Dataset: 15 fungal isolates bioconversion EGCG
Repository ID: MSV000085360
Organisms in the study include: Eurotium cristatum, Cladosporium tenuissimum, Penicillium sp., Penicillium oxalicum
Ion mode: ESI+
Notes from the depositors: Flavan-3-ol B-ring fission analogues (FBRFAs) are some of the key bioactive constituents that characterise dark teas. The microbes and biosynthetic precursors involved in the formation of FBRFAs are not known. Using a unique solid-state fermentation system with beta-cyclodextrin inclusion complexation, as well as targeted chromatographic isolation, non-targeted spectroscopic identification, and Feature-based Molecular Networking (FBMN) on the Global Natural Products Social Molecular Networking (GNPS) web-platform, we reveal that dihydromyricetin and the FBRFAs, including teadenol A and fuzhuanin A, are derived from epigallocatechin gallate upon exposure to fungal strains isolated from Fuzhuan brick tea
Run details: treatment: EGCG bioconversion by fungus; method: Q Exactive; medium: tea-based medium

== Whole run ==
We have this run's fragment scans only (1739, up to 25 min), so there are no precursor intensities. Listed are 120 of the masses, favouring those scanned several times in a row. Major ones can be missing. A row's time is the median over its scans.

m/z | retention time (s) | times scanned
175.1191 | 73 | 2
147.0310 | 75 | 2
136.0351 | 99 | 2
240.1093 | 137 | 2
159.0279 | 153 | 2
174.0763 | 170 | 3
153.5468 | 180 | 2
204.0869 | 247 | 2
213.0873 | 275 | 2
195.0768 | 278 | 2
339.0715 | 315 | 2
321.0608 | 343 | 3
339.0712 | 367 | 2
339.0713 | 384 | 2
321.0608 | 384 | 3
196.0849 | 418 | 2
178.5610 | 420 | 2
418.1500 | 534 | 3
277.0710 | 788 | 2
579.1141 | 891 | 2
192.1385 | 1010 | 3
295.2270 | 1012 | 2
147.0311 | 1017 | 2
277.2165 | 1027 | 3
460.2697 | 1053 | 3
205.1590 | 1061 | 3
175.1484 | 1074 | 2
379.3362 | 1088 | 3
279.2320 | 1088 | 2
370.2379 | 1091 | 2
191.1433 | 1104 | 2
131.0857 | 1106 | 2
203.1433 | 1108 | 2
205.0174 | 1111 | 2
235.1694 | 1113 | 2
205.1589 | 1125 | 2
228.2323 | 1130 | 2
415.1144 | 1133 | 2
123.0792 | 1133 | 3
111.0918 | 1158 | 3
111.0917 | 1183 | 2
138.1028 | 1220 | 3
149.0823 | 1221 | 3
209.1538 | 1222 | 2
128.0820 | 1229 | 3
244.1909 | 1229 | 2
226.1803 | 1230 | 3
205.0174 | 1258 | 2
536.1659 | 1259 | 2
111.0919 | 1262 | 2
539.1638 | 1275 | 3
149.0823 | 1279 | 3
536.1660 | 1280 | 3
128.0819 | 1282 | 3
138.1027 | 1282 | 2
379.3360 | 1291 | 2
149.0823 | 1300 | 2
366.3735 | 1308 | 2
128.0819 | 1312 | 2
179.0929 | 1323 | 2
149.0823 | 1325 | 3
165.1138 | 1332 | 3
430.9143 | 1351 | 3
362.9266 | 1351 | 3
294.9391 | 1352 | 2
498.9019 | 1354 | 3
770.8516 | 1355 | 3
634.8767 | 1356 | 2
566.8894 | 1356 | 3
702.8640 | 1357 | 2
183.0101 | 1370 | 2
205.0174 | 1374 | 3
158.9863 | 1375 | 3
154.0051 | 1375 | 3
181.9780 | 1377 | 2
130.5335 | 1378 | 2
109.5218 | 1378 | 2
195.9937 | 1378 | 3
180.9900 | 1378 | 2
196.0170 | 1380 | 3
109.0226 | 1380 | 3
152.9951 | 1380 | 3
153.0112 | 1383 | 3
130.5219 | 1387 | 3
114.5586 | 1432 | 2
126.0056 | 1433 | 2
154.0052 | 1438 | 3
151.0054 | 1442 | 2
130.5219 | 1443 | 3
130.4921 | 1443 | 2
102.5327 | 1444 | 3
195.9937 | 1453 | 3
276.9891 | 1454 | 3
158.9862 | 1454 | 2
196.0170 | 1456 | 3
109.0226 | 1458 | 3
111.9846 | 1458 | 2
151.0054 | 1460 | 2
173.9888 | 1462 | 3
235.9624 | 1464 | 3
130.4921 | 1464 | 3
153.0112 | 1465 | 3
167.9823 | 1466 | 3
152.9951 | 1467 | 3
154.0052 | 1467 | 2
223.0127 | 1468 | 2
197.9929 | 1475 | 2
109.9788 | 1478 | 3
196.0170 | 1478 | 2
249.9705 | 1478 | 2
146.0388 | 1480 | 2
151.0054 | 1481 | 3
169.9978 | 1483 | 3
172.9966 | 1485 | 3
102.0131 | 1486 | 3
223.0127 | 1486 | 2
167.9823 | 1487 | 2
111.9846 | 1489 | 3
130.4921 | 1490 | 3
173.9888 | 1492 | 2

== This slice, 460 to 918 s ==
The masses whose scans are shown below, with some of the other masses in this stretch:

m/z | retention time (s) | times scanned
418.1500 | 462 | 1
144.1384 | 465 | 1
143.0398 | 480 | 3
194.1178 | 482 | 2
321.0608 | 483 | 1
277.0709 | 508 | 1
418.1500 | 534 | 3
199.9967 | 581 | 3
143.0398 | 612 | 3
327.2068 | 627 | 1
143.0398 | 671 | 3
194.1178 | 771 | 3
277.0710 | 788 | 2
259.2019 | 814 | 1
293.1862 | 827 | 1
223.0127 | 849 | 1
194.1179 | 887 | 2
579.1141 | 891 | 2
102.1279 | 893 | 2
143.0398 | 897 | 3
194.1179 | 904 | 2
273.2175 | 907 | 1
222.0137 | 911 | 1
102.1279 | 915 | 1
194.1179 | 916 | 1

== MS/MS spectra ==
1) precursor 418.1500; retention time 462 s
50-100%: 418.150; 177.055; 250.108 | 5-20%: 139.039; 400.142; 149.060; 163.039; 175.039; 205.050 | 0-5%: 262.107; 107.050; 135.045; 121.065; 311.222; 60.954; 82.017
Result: Formula C21H23NO8, ion [M+H]+. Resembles N-ethyl-2-pyrrolidinone substituted flavan-3-ols (three hydroxy groups on B-ring) (CCN1C(=O)CCC1c1c(O)cc(O)c2c1OC(c1cc(O)c(O)c(O)c1)C(O)C2) but not peak for peak; possibly an isomer.

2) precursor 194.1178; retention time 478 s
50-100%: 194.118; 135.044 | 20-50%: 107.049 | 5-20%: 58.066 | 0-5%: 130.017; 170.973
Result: Tentatively (4-carboxyphenyl)methyl-trimethylazanium, C[N+](C)(C)Cc1ccc(C(=O)O)cc1 or a related isomer (C11H16NO2, [M]+).
Structure candidates for C11H16NO2 [M]+, most likely first: 0.42 (4-carboxyphenyl)methyl-trimethylazanium, C[N+](C)(C)Cc1ccc(C(=O)O)cc1; 0.06 (3-carboxyphenyl)methyl-trimethylazanium, C[N+](C)(C)Cc1cccc(C(=O)O)c1; 0.52 something else

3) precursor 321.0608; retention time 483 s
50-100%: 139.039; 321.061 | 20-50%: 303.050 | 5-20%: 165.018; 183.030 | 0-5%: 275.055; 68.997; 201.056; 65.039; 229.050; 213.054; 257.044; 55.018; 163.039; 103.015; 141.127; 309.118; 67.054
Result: Neutral formula C15H12O8 ([M+H]+); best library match Dihydromyricetin, SMILES O=C1C(O)c2c(O)cc(O)cc2OC1c1cc(O)c(O)c(O)c1.

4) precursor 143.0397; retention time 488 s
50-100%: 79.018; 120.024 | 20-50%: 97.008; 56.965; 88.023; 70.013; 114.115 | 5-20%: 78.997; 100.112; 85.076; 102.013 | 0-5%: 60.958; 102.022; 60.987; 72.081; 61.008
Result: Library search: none. No formula scored well.

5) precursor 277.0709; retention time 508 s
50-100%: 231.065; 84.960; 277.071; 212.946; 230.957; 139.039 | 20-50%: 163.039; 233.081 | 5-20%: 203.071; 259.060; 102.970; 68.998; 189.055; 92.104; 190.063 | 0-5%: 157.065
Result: The ion is C14H13O6+.

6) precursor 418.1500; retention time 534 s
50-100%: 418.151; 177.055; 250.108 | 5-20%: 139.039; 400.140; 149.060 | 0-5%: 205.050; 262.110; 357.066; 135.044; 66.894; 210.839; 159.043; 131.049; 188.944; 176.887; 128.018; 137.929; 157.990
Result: C21H23NO8, [M+H]+: N-ethyl-2-pyrrolidinone substituted flavan-3-ols (three hydroxy groups on B-ring) or an isomer (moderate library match). Oc1cc(O)c(C2CCC(=O)N2CC)c2c1CC(O)C(c1cc(O)c(O)c(O)c1)O2

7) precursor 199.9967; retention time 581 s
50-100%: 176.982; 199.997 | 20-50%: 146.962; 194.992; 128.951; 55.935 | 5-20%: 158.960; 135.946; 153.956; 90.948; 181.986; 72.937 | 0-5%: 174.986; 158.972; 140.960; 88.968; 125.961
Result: Reads as inorganic or metal-containing ion.

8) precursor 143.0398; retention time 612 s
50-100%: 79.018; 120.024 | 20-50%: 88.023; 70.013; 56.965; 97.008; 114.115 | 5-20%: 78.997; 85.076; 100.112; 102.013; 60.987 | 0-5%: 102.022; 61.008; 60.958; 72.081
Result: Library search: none. No formula scored well.

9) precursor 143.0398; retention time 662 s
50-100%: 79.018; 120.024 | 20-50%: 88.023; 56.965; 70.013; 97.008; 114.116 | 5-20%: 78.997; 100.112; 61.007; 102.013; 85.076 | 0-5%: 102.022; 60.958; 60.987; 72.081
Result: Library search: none. No formula scored well.

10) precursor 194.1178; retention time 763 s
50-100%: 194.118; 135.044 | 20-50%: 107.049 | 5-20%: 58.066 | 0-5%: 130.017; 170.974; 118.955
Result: Tentatively (4-carboxyphenyl)methyl-trimethylazanium, C[N+](C)(C)Cc1ccc(C(=O)O)cc1 or a related isomer (C11H16NO2, [M]+).
Structure candidates for C11H16NO2 [M]+, most likely first: 0.42 (4-carboxyphenyl)methyl-trimethylazanium, C[N+](C)(C)Cc1ccc(C(=O)O)cc1; 0.06 (3-carboxyphenyl)methyl-trimethylazanium, C[N+](C)(C)Cc1cccc(C(=O)O)c1; 0.52 something else

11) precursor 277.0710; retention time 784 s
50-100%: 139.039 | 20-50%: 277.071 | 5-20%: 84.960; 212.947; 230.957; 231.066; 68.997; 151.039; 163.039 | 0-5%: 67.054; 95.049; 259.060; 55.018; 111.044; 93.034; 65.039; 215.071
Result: [M+H]+ of teadenol A (C14H12O6); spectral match. C=C1C=C(C(=O)O)OC2Cc3c(O)cc(O)cc3OC12

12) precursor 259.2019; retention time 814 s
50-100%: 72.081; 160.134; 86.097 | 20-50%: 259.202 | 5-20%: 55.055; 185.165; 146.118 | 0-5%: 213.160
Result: Ion C13H27N2O3+, likely [M+H]+ of C13H26N2O3; structure open.
Structure candidates for C13H26N2O3 [M+H]+, most likely first: 0.13 CCOC(=O)C(NC(=O)C(N)C(C)C)C(C)CC (in silico); 0.87 something else

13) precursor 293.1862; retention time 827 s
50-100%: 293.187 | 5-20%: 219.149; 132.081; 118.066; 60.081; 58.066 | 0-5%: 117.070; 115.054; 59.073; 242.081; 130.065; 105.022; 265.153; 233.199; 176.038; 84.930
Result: Ion C16H25N2O3+, likely [M+H]+ of C16H24N2O3; structure open.

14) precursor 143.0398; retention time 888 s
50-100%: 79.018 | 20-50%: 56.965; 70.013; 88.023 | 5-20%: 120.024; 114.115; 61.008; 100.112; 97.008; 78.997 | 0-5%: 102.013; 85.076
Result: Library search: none. No formula scored well.

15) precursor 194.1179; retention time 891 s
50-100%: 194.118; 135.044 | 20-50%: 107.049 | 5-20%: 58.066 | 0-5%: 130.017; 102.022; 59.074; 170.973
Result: Tentatively (4-carboxyphenyl)methyl-trimethylazanium, C[N+](C)(C)Cc1ccc(C(=O)O)cc1 or a related isomer (C11H16NO2, [M]+).
Structure candidates for C11H16NO2 [M]+, most likely first: 0.42 (4-carboxyphenyl)methyl-trimethylazanium, C[N+](C)(C)Cc1ccc(C(=O)O)cc1; 0.06 (3-carboxyphenyl)methyl-trimethylazanium, C[N+](C)(C)Cc1cccc(C(=O)O)c1; 0.52 something else

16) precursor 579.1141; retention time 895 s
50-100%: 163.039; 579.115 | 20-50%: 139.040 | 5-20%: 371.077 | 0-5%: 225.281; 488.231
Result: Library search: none. Ranked ion formulas (unconfirmed): C29H23O13+, score 0.74. Low-mass fragments fit 139.040 C7H7O3+.

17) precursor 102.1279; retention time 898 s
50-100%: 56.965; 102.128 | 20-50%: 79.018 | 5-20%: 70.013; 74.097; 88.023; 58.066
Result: Best ion formula, uncertain: C6H16N+. The call may need more than this one scan. Much of the strong signal is not assigned to this ion.

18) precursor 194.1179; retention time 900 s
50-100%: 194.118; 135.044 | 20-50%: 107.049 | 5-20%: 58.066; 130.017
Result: Tentatively (4-carboxyphenyl)methyl-trimethylazanium, C[N+](C)(C)Cc1ccc(C(=O)O)cc1 or a related isomer (C11H16NO2, [M]+).
Structure candidates for C11H16NO2 [M]+, most likely first: 0.42 (4-carboxyphenyl)methyl-trimethylazanium, C[N+](C)(C)Cc1ccc(C(=O)O)cc1; 0.06 (3-carboxyphenyl)methyl-trimethylazanium, C[N+](C)(C)Cc1cccc(C(=O)O)c1; 0.52 something else

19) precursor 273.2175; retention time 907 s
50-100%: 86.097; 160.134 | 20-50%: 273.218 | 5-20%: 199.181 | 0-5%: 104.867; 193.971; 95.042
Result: Ion C14H29N2O3+, likely [M+H]+ of C14H28N2O3; structure open.

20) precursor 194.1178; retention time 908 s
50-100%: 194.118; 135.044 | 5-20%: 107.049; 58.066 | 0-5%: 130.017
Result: Tentatively (4-carboxyphenyl)methyl-trimethylazanium, C[N+](C)(C)Cc1ccc(C(=O)O)cc1 or a related isomer (C11H16NO2, [M]+).
Structure candidates for C11H16NO2 [M]+, most likely first: 0.42 (4-carboxyphenyl)methyl-trimethylazanium, C[N+](C)(C)Cc1ccc(C(=O)O)cc1; 0.06 (3-carboxyphenyl)methyl-trimethylazanium, C[N+](C)(C)Cc1cccc(C(=O)O)c1; 0.52 something else

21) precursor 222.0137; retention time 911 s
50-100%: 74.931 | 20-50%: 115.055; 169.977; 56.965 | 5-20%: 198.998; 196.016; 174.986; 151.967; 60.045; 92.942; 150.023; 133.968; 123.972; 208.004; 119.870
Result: Reads as inorganic or metal-containing ion.

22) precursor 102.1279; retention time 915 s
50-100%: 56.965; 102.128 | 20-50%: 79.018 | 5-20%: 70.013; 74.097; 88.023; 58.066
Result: Best ion formula, uncertain: C6H16N+. The call may need more than this one scan. Much of the strong signal is not assigned to this ion.

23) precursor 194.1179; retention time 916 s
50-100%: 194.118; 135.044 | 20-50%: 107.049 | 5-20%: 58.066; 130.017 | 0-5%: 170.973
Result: Tentatively (4-carboxyphenyl)methyl-trimethylazanium, C[N+](C)(C)Cc1ccc(C(=O)O)cc1 or a related isomer (C11H16NO2, [M]+).
Structure candidates for C11H16NO2 [M]+, most likely first: 0.42 (4-carboxyphenyl)methyl-trimethylazanium, C[N+](C)(C)Cc1ccc(C(=O)O)cc1; 0.06 (3-carboxyphenyl)methyl-trimethylazanium, C[N+](C)(C)Cc1cccc(C(=O)O)c1; 0.52 something else

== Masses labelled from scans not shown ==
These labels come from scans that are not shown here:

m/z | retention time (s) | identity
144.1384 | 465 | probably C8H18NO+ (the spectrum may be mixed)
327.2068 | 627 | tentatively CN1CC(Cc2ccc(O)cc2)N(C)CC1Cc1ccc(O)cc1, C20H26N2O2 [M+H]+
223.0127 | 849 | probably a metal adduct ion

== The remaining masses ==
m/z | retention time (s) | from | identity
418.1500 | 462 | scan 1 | tentatively N-ethyl-2-pyrrolidinone substituted flavan-3-ols (three hydroxy groups on B-ring) or an isomer, C21H23NO8 [M+H]+
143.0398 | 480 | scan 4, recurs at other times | no label (perhaps background, or a peak's tail)
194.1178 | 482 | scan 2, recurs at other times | tentatively (4-carboxyphenyl)methyl-trimethylazanium or an isomer, C11H16NO2 [M]+, usually a lab contaminant (perhaps background, or a peak's tail)
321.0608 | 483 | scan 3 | putatively Dihydromyricetin, C15H12O8 [M+H]+
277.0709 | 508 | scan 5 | C14H13O6+
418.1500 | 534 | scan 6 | tentatively N-ethyl-2-pyrrolidinone substituted flavan-3-ols (three hydroxy groups on B-ring) or an isomer, C21H23NO8 [M+H]+
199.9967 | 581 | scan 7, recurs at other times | probably an inorganic or metal-containing ion (perhaps background, or a peak's tail)
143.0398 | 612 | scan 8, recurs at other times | no label (perhaps background, or a peak's tail)
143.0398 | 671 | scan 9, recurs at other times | no label (perhaps background, or a peak's tail)
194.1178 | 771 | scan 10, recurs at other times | tentatively (4-carboxyphenyl)methyl-trimethylazanium or an isomer, C11H16NO2 [M]+, usually a lab contaminant (perhaps background, or a peak's tail)
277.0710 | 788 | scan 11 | putatively teadenol A, C14H12O6 [M+H]+
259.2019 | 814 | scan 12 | probably C13H26N2O3 [M+H]+
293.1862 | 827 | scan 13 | probably C16H24N2O3 [M+H]+
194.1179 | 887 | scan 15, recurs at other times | tentatively (4-carboxyphenyl)methyl-trimethylazanium or an isomer, C11H16NO2 [M]+, usually a lab contaminant (perhaps background, or a peak's tail)
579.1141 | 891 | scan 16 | no label
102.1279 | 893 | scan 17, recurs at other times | tentatively C6H16N+ (the spectrum may be mixed) (perhaps background, or a peak's tail)
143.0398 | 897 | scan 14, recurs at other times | no label (perhaps background, or a peak's tail)
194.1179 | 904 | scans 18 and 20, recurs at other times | tentatively (4-carboxyphenyl)methyl-trimethylazanium or an isomer, C11H16NO2 [M]+, usually a lab contaminant (perhaps background, or a peak's tail)
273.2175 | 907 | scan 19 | probably C14H28N2O3 [M+H]+
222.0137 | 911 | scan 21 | probably an inorganic or metal-containing ion
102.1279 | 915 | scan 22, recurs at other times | tentatively C6H16N+ (the spectrum may be mixed) (perhaps background, or a peak's tail)
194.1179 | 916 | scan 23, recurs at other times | tentatively (4-carboxyphenyl)methyl-trimethylazanium or an isomer, C11H16NO2 [M]+, usually a lab contaminant (perhaps background, or a peak's tail)